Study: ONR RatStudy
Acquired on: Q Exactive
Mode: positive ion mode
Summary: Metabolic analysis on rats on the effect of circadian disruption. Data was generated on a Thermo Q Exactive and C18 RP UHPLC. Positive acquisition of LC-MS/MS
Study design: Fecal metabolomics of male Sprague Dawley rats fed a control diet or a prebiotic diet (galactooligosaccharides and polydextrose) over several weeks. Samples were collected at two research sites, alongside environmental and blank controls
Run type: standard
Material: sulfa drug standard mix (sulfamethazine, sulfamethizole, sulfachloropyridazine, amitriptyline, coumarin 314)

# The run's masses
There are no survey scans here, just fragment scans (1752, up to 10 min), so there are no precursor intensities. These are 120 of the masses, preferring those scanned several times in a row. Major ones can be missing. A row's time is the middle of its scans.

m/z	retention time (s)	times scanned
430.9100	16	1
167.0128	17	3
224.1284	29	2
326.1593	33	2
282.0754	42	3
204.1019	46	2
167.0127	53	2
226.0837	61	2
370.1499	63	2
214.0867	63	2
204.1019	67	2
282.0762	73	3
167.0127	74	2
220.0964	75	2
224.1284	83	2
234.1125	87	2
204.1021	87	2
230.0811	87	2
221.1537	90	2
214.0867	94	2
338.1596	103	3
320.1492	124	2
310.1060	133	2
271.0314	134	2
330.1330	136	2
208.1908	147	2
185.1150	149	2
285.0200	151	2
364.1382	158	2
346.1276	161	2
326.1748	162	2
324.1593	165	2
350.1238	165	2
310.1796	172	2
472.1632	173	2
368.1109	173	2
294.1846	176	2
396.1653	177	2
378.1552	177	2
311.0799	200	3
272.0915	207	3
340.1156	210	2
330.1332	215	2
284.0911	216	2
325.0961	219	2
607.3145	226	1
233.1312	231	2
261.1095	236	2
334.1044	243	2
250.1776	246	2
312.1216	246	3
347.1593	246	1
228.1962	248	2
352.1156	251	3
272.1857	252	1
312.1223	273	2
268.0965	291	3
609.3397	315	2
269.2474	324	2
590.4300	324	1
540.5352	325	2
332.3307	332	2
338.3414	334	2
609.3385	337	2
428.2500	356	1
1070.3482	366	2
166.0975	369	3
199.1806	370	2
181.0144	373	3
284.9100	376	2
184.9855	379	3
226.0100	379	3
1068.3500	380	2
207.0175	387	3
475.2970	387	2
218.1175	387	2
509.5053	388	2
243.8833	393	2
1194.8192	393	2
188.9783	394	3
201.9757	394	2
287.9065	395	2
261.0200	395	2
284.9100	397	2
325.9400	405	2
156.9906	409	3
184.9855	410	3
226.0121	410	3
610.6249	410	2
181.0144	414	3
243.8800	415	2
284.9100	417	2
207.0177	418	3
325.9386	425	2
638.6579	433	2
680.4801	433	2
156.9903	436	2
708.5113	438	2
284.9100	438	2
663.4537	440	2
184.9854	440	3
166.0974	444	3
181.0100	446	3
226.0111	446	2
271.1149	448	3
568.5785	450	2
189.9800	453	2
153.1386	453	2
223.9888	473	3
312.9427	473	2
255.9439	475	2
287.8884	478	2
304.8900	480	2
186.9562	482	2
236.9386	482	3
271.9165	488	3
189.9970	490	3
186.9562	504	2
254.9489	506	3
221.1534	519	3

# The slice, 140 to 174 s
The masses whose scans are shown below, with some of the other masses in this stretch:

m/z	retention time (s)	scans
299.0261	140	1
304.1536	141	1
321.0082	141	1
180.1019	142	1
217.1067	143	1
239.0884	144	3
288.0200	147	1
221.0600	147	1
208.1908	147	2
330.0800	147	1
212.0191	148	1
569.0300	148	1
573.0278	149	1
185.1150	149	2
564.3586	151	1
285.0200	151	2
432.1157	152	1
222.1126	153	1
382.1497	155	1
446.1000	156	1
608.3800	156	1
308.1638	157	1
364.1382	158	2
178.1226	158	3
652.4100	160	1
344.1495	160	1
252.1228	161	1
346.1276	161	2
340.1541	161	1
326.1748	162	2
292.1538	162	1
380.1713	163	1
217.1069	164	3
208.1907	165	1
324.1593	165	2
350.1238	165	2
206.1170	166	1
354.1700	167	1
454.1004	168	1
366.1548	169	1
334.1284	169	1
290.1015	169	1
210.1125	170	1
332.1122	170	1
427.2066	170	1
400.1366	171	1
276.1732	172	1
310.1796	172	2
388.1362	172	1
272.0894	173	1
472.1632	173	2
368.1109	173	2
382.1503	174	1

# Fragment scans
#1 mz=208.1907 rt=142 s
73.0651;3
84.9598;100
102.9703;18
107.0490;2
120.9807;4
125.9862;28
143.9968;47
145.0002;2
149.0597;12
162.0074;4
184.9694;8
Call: Best ion formula, uncertain: C10H26NO3+. This spectrum alone may not be enough to confirm it. Some main peaks are unassigned, so the spectrum may be mixed.

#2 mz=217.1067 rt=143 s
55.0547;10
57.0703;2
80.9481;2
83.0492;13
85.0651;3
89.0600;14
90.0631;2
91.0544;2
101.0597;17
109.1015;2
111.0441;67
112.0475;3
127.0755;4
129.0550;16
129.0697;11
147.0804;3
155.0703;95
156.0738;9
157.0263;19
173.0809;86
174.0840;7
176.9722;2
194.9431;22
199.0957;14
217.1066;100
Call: Best ion formula, uncertain: C10H17O5+.
Assigned peaks:
- m/z 217.1066 C10H17O5+ (precursor)
- m/z 199.0957 C10H15O4+ (H2O lost)
- m/z 173.0809 C8H13O4+ (C2H4O lost)
- m/z 155.0703 C8H11O3+ (C2H6O2 lost)
- m/z 129.0550 C6H9O3+ (C4H8O2 lost)
- m/z 111.0441 C6H7O2+ (C4H10O3 lost)
- m/z 101.0597 C5H9O2+ (C5H8O3 lost)
- m/z 89.0600 C4H9O2+ (C6H8O3 lost)
- m/z 83.0492 C5H7O+ (C5H10O4 lost)
- m/z 55.0547 C4H7+ (C6H10O5 lost)

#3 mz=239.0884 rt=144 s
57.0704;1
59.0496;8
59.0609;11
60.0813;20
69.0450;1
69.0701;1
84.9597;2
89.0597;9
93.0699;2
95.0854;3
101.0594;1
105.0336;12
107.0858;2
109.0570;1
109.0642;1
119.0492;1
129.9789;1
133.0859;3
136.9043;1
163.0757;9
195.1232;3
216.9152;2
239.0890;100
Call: C10H16NaO5+; most likely C10H16O5 as [M+Na]+. No structure assigned. A better scan would help confirm this.
Assigned peaks:
- m/z 239.0890 C10H16NaO5+ (precursor)
- m/z 163.0757 C10H11O2+
- m/z 133.0859 C6H13O3+ (C4H3NaO2 lost)
- m/z 119.0492 C8H7O+
- m/z 109.0642 C7H9O+ (C3H7NaO4 lost)
- m/z 107.0858 C8H11+ (C2H5NaO5 lost)
- m/z 105.0336 C7H5O+
- m/z 101.0594 C5H9O2+ (C5H7NaO3 lost)
- m/z 95.0854 C7H11+ (C3H5NaO5 lost)
- m/z 93.0699 C7H9+ (C3H7NaO5 lost)
- m/z 89.0597 C4H9O2+ (C6H7NaO3 lost)
- m/z 69.0701 C5H9+ (C5H7NaO5 lost)
- m/z 59.0496 C3H7O+ (C7H9NaO4 lost)
- m/z 57.0704 C4H9+ (C6H7NaO5 lost)

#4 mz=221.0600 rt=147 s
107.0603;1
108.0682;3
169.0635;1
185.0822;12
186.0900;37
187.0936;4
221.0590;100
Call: C10H10ClN4+; most likely C10H9ClN4 as [M+H]+. No structure assigned.
Assigned peaks:
- m/z 221.0590 C10H10ClN4+ (precursor)
- m/z 186.0900 C10H10N4+•
- m/z 185.0822 C10H9N4+ (HCl lost)
Chance of each structure for C10H9ClN4 [M+H]+:
- 0.25 4-N-(6-chloropyridazin-3-yl)benzene-1,4-diamine, Nc1ccc(Nc2ccc(Cl)nn2)cc1
- 0.04 4-N-(5-chloropyrimidin-2-yl)benzene-1,4-diamine, Nc1ccc(Nc2ncc(Cl)cn2)cc1
- 0.03 Nc1ccc(Nc2nccc(Cl)n2)cc1 (in silico)
- 0.68 other

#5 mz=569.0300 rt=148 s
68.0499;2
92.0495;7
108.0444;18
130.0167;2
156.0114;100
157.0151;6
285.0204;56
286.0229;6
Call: Composition C20H19Cl2N8O4S2+; not identified further. Likely class: Benzene and substituted derivatives.
Assigned peaks:
- m/z 108.0444 C6H6NO+
- m/z 92.0495 C6H6N+

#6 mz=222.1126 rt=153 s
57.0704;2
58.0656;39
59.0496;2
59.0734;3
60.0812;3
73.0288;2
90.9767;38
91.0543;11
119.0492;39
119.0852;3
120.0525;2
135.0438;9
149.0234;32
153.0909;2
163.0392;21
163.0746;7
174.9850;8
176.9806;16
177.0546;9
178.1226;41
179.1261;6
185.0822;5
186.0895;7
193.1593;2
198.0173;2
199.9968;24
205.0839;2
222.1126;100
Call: Composition C12H16NO3+; not identified further.
Assigned peaks:
- m/z 222.1126 C12H16NO3+ (precursor)
- m/z 185.0822 C12H11NO+•
- m/z 178.1226 C11H16NO+ (CO2 lost)
- m/z 177.0546 C10H9O3+ (C2H7N lost)
- m/z 163.0746 C10H11O2+ (C2H5NO lost)
- m/z 163.0392 C9H7O3+ (C3H9N lost)
- m/z 153.0909 C9H13O2+ (C3H3NO lost)
- m/z 149.0234 C8H5O3+ (C4H11N lost)
- m/z 135.0438 C8H7O2+ (C4H9NO lost)
- m/z 119.0852 C9H11+ (C3H5NO3 lost)
- m/z 119.0492 C8H7O+ (C4H9NO2 lost)
- m/z 91.0543 C7H7+ (C5H9NO3 lost)
- m/z 73.0288 C3H5O2+ (C9H11NO lost)
- m/z 60.0812 C3H10N+ (C9H6O3 lost)
- m/z 59.0496 C3H7O+ (C9H9NO2 lost)
- m/z 58.0656 C3H8N+ (C9H8O3 lost)
- m/z 57.0704 C4H9+ (C8H7NO3 lost)
Chance of each structure for C12H16NO3 [M]+:
- 0.09 C[N+](C)(C)CC(=O)c1ccc(C(=O)O)cc1 (in silico)
- 0.07 C[N+](C)(C)C(C(=O)O)C(=O)c1ccccc1 (in silico)
- 0.84 other

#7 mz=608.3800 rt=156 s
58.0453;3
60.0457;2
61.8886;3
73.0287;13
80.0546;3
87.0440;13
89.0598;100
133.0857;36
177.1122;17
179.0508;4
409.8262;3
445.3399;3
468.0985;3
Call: Likely HO-PEG13-OH, OCCOCCOCCOCCOCCOCCOCCOCCOCCOCCOCCOCCOCCO (C26H54O14, [M+NH4]+). Likely class: Organooxygen compounds.
Assigned peaks:
- m/z 177.1122 C8H17O4+
- m/z 133.0857 C6H13O3+
- m/z 89.0598 C4H9O2+
- m/z 87.0440 C4H7O2+
- m/z 73.0287 C3H5O2+
Chance of each structure for C26H54O14 [M+NH4]+:
- 0.78 HO-PEG13-OH, OCCOCCOCCOCCOCCOCCOCCOCCOCCOCCOCCOCCOCCO
- 0.22 other

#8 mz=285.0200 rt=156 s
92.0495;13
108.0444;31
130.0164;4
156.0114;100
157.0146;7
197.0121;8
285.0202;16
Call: Sulfachloropyridazine, C10H9ClN4O2S, [M+H]+, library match (level 2). SMILES Nc1ccc(S(=O)(=O)Nc2ccc(Cl)nn2)cc1 Alternative with the same formula: Sulfaclozine (Nc1ccc(S(=O)(=O)Nc2cncc(Cl)n2)cc1). Class: Benzenoids > Benzene and substituted derivatives.
Assigned peaks:
- m/z 285.0202 C10H10ClN4O2S+ (precursor)
- m/z 156.0114 C6H6NO2S+ (C4H4ClN3 lost)
- m/z 130.0164 C4H5ClN3+ (C6H5NO2S lost)
- m/z 108.0444 C6H6NO+ (C4H4ClN3OS lost)
- m/z 92.0495 C6H6N+ (C4H4ClN3O2S lost)

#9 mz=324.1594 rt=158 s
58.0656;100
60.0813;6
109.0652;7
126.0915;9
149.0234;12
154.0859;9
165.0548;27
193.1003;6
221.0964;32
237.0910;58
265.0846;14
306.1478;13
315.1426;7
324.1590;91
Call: Best ion formula, uncertain: C20H22NO3+.
Assigned peaks:
- m/z 324.1590 C20H22NO3+ (precursor)
- m/z 306.1478 C20H20NO2+ (H2O lost)
- m/z 265.0846 C17H13O3+ (C3H9N lost)
- m/z 237.0910 C16H13O2+ (C4H9NO lost)
- m/z 221.0964 C16H13O+ (C4H9NO2 lost)
- m/z 193.1003 C15H13+ (C5H9NO3 lost)
- m/z 165.0548 C9H9O3+ (C11H13N lost)
- m/z 154.0859 C8H12NO2+ (C12H10O lost)
- m/z 149.0234 C8H5O3+ (C12H17N lost)
- m/z 126.0915 C7H12NO+ (C13H10O2 lost)
- m/z 109.0652 C7H9O+
- m/z 60.0813 C3H10N+
- m/z 58.0656 C3H8N+

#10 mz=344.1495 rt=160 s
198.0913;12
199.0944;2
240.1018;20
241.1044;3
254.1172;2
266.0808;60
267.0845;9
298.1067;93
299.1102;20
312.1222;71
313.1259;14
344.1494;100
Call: C19H22NO5+; most likely C19H21NO5 as [M+H]+. No structure assigned.
Assigned peaks:
- m/z 344.1494 C19H22NO5+ (precursor)
- m/z 312.1222 C18H18NO4+ (CH4O lost)
- m/z 298.1067 C17H16NO4+ (C2H6O lost)
- m/z 266.0808 C16H12NO3+
- m/z 240.1018 C15H14NO2+ (C4H8O3 lost)
- m/z 198.0913 C13H12NO+ (C6H10O4 lost)

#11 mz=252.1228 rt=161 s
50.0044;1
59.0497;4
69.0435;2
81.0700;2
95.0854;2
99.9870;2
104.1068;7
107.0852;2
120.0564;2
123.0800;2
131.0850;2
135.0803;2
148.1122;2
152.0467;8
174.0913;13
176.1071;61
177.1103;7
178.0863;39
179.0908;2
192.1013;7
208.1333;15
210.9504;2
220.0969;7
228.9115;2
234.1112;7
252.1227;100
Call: C13H18NO4+; most likely C13H17NO4 as [M+H]+. No structure assigned.
Assigned peaks:
- m/z 252.1227 C13H18NO4+ (precursor)
- m/z 234.1112 C13H16NO3+ (H2O lost)
- m/z 220.0969 C12H14NO3+ (CH4O lost)
- m/z 208.1333 C12H18NO2+ (CO2 lost)
- m/z 192.1013 C11H14NO2+ (C2H4O2 lost)
- m/z 178.0863 C10H12NO2+ (C3H6O2 lost)
- m/z 176.1071 C11H14NO+ (C2H4O3 lost)
- m/z 174.0913 C11H12NO+ (C2H6O3 lost)
- m/z 152.0467 C8H8O3+•
- m/z 104.1068 C5H14NO+ (C8H4O3 lost)
- m/z 95.0854 C7H11+ (C6H7NO4 lost)
- m/z 59.0497 C3H7O+ (C10H11NO3 lost)
Chance of each structure for C13H17NO4 [M+H]+:
- 0.05 C=CC1=CC(C(C)(C)C(=O)O)C=CN1C(=O)OC
- 0.05 COC(=O)c1c(C=C(C)C(=O)O)c(C)n(C)c1C
- 0.90 other

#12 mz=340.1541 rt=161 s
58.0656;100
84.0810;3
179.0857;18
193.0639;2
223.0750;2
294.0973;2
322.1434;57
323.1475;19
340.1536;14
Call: Composition C20H22NO4+; not identified further.
Assigned peaks:
- m/z 340.1536 C20H22NO4+ (precursor)
- m/z 322.1434 C20H20NO3+ (H2O lost)
- m/z 179.0857 C14H11+ (C6H11NO4 lost)
- m/z 58.0656 C3H8N+

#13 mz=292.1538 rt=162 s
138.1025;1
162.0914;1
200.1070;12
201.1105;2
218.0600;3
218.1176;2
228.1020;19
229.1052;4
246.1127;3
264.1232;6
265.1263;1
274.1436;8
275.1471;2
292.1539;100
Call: C16H22NO4+; most likely C16H21NO4 as [M+H]+. No structure assigned.
Assigned peaks:
- m/z 292.1539 C16H22NO4+ (precursor)
- m/z 274.1436 C16H20NO3+ (H2O lost)
- m/z 264.1232 C14H18NO4+ (C2H4 lost)
- m/z 246.1127 C14H16NO3+ (C2H6O lost)
- m/z 228.1020 C14H14NO2+
- m/z 218.1176 C13H16NO2+ (C3H6O2 lost)
- m/z 200.1070 C13H14NO+ (C3H8O3 lost)

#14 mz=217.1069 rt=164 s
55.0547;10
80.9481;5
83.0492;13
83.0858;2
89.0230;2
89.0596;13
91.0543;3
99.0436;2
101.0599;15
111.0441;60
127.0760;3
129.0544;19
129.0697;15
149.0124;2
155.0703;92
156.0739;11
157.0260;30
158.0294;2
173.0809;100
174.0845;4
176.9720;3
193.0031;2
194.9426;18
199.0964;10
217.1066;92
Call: Composition C10H17O5+; not identified further.
Assigned peaks:
- m/z 217.1066 C10H17O5+ (precursor)
- m/z 199.0964 C10H15O4+ (H2O lost)
- m/z 173.0809 C8H13O4+ (C2H4O lost)
- m/z 155.0703 C8H11O3+ (C2H6O2 lost)
- m/z 129.0544 C6H9O3+ (C4H8O2 lost)
- m/z 111.0441 C6H7O2+ (C4H10O3 lost)
- m/z 101.0599 C5H9O2+ (C5H8O3 lost)
- m/z 89.0596 C4H9O2+ (C6H8O3 lost)
- m/z 83.0492 C5H7O+ (C5H10O4 lost)
- m/z 55.0547 C4H7+ (C6H10O5 lost)

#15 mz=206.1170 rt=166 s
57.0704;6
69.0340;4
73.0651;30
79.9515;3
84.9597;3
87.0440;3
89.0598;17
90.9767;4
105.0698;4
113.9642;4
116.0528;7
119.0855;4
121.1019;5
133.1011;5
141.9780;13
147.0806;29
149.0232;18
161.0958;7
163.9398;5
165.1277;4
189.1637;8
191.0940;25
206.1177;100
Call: C12H16NO2+; most likely C12H15NO2 as [M+H]+. No structure assigned.
Assigned peaks:
- m/z 206.1177 C12H16NO2+ (precursor)
- m/z 191.0940 C11H13NO2+•
- m/z 161.0958 C11H13O+ (CH3NO lost)
- m/z 147.0806 C10H11O+ (C2H5NO lost)
- m/z 133.1011 C10H13+ (C2H3NO2 lost)
- m/z 121.1019 C9H13+ (C3H3NO2 lost)
- m/z 119.0855 C9H11+ (C3H5NO2 lost)
- m/z 105.0698 C8H9+ (C4H7NO2 lost)
- m/z 87.0440 C4H7O2+ (C8H9N lost)
- m/z 73.0651 C4H9O+ (C8H7NO lost)
- m/z 69.0340 C4H5O+ (C8H11NO lost)
- m/z 57.0704 C4H9+ (C8H7NO2 lost)

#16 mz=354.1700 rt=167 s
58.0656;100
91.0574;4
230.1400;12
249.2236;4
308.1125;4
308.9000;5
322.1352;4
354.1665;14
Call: Best ion formula, uncertain: C21H24NO4+.
Assigned peaks:
- m/z 354.1665 C21H24NO4+ (precursor)
- m/z 58.0656 C3H8N+

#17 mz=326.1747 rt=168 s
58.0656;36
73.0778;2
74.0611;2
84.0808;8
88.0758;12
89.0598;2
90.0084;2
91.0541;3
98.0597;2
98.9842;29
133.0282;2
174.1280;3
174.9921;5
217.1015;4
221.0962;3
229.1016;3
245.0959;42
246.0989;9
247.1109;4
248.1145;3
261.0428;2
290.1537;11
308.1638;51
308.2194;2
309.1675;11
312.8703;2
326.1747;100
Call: C20H24NO3+; most likely C20H23NO3 as [M+H]+. No structure assigned. Likely class: Dibenzocycloheptenes.
Assigned peaks:
- m/z 326.1747 C20H24NO3+ (precursor)
- m/z 308.1638 C20H22NO2+ (H2O lost)
- m/z 290.1537 C20H20NO+ (2 H2O lost)
- m/z 247.1109 C18H15O+
- m/z 245.0959 C18H13O+
- m/z 229.1016 C18H13+
- m/z 221.0962 C16H13O+ (C4H11NO2 lost)
- m/z 217.1015 C17H13+
- m/z 174.1280 C12H16N+ (C8H8O3 lost)
- m/z 133.0282 C8H5O2+ (C12H19NO lost)
- m/z 91.0541 C7H7+
- m/z 88.0758 C4H10NO+
- m/z 84.0808 C5H10N+
- m/z 58.0656 C3H8N+

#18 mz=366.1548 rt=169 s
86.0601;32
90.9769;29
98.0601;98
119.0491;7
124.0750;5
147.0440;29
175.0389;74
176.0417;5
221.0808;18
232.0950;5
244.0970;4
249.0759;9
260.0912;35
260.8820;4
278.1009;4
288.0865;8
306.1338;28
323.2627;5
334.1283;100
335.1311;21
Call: C18H24NO7+; most likely C18H23NO7 as [M+H]+. No structure assigned.
Assigned peaks:
- m/z 334.1283 C17H20NO6+ (CH4O lost)
- m/z 306.1338 C16H20NO5+ (C2H4O2 lost)
- m/z 288.0865 C15H14NO5+
- m/z 278.1009 C14H16NO5+ (C4H8O2 lost)
- m/z 260.0912 C14H14NO4+ (C4H10O3 lost)
- m/z 249.0759 C13H13O5+ (C5H11NO2 lost)
- m/z 244.0970 C14H14NO3+ (C4H10O4 lost)
- m/z 221.0808 C12H13O4+ (C6H11NO3 lost)
- m/z 175.0389 C10H7O3+ (C8H17NO4 lost)
- m/z 147.0440 C9H7O2+
- m/z 124.0750 C7H10NO+
- m/z 119.0491 C8H7O+
- m/z 98.0601 C5H8NO+
- m/z 86.0601 C4H8NO+

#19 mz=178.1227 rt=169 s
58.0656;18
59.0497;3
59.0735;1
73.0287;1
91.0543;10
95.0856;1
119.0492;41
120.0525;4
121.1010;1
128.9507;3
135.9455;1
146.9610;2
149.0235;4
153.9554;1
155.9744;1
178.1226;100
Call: Composition C11H16NO+; not identified further.
Assigned peaks:
- m/z 178.1226 C11H16NO+ (precursor)
- m/z 119.0492 C8H7O+ (C3H9N lost)
- m/z 91.0543 C7H7+ (C4H9NO lost)
- m/z 59.0497 C3H7O+ (C8H9N lost)
- m/z 58.0656 C3H8N+ (C8H8O lost)
Chance of each structure for C11H16NO [M]+:
- 0.31 (3-formylphenyl)methyl-trimethylazanium, C[N+](C)(C)Cc1cccc(C=O)c1
- 0.27 (2-formylphenyl)methyl-trimethylazanium, C[N+](C)(C)Cc1ccccc1C=O
- 0.16 trimethyl(phenacyl)azanium, C[N+](C)(C)CC(=O)c1ccccc1
- 0.04 (4-formylphenyl)methyl-trimethylazanium, C[N+](C)(C)Cc1ccc(C=O)cc1
- 0.22 other

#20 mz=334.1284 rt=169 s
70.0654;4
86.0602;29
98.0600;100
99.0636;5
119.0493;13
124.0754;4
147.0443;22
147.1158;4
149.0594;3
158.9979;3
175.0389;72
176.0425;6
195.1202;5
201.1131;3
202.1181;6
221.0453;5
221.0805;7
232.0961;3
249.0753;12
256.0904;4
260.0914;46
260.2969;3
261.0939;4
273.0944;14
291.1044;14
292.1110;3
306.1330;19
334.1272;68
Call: C17H20NO6+; most likely C17H19NO6 as [M+H]+. No structure assigned.
Assigned peaks:
- m/z 334.1272 C17H20NO6+ (precursor)
- m/z 306.1330 C16H20NO5+ (CO lost)
- m/z 260.0914 C14H14NO4+ (C3H6O2 lost)
- m/z 249.0753 C13H13O5+ (C4H7NO lost)
- m/z 221.0805 C12H13O4+ (C5H7NO2 lost)
- m/z 221.0453 C11H9O5+ (C6H11NO lost)
- m/z 175.0389 C10H7O3+ (C7H13NO3 lost)
- m/z 147.0443 C9H7O2+ (C8H13NO4 lost)
- m/z 124.0754 C7H10NO+
- m/z 119.0493 C8H7O+
- m/z 98.0600 C5H8NO+
- m/z 86.0602 C4H8NO+
- m/z 70.0654 C4H8N+

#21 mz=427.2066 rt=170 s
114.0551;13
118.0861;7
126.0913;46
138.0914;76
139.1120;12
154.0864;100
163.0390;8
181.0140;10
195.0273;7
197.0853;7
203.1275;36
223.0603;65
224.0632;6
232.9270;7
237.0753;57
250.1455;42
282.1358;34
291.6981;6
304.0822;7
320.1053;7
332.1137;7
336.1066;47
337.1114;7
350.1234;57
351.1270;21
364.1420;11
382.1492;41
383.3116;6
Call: Mass differences fit C2H7N to 382.1492. Low-mass fragments fit 118.0861 C5H12NO2+, 114.0551 C5H8NO2+. No formula scored well. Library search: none.

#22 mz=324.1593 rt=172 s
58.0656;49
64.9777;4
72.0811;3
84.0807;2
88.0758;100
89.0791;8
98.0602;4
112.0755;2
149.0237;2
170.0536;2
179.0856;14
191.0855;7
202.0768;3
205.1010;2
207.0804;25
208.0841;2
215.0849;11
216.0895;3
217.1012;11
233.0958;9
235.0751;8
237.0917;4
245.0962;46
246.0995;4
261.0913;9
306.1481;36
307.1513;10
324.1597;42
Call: C20H22NO3+; most likely C20H21NO3 as [M+H]+. No structure assigned.
Assigned peaks:
- m/z 324.1597 C20H22NO3+ (precursor)
- m/z 306.1481 C20H20NO2+ (H2O lost)
- m/z 261.0913 C18H13O2+
- m/z 245.0962 C18H13O+
- m/z 235.0751 C16H11O2+ (C4H11NO lost)
- m/z 233.0958 C17H13O+ (C3H9NO2 lost)
- m/z 217.1012 C17H13+ (C3H9NO3 lost)
- m/z 215.0849 C17H11+
- m/z 207.0804 C15H11O+ (C5H11NO2 lost)
- m/z 191.0855 C15H11+ (C5H11NO3 lost)
- m/z 179.0856 C14H11+ (C6H11NO3 lost)
- m/z 88.0758 C4H10NO+
- m/z 58.0656 C3H8N+

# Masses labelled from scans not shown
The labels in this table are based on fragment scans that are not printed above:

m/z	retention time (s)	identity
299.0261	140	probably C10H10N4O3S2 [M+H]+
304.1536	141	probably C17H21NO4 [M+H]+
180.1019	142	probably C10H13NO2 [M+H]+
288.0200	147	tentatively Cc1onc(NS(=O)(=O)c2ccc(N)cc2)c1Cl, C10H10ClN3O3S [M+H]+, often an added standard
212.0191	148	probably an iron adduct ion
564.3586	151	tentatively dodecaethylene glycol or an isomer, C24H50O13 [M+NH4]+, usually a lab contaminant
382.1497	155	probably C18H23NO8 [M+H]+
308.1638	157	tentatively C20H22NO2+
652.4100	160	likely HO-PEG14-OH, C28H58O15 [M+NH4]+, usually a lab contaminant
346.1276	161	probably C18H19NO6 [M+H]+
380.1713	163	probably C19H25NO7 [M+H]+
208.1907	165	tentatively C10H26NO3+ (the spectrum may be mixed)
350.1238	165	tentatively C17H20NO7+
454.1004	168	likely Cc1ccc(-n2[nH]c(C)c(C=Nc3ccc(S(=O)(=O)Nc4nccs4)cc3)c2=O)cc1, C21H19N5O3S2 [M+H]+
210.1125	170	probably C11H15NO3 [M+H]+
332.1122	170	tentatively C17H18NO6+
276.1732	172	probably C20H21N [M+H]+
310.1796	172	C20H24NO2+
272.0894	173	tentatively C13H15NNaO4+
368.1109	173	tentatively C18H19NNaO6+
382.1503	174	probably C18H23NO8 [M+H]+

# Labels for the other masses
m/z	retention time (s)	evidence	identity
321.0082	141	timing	probably [M+Na]+ of the molecule that gives 299.0261 (C10H10N4O3S2)
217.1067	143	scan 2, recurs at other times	tentatively C10H17O5+ (perhaps background, or a peak's tail)
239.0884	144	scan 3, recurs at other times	probably C10H16O5 [M+Na]+ (perhaps background, or a peak's tail)
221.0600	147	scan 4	probably C10H9ClN4 [M+H]+
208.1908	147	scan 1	tentatively C10H26NO3+ (the spectrum may be mixed)
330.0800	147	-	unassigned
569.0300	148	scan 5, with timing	probably [2M+H]+ of the molecule that gives 285.0200 (putatively Sulfachloropyridazine or an isomer), often an added standard
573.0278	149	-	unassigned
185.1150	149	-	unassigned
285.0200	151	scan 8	putatively Sulfachloropyridazine or an isomer, C10H9ClN4O2S [M+H]+, often an added standard
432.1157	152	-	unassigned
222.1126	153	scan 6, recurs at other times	C12H16NO3+ (perhaps background, or a peak's tail)
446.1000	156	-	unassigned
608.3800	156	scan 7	likely HO-PEG13-OH, C26H54O14 [M+NH4]+, usually a lab contaminant
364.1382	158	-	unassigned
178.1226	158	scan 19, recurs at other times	C11H16NO+ (perhaps background, or a peak's tail)
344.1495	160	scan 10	probably C19H21NO5 [M+H]+
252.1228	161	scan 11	probably C13H17NO4 [M+H]+
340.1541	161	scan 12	C20H22NO4+
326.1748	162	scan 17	probably C20H23NO3 [M+H]+
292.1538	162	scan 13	probably C16H21NO4 [M+H]+
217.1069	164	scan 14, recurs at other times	C10H17O5+ (perhaps background, or a peak's tail)
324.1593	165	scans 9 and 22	probably C20H21NO3 [M+H]+
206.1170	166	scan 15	probably C12H15NO2 [M+H]+
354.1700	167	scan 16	tentatively C21H24NO4+
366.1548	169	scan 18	probably C18H23NO7 [M+H]+
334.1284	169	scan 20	probably C17H19NO6 [M+H]+
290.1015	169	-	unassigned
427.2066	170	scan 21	unassigned
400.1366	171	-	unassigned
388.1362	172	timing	probably [M+Na]+ of the molecule that gives 366.1548 (C18H23NO7)
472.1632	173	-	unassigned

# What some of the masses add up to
- At 140 s, 2 masses probably come from one molecule, C10H10N4O3S2: 299.0261 [M+H]+ and 321.0082 [M+Na]+.
- At 151 s, 2 masses probably come from one molecule, putatively Sulfachloropyridazine or an isomer (C10H9ClN4O2S), often an added standard: 285.0200 [M+H]+ and 569.0300 [2M+H]+.
- At 169 s, 2 masses probably come from one molecule, C18H23NO7: 366.1548 [M+H]+ and 388.1362 [M+Na]+.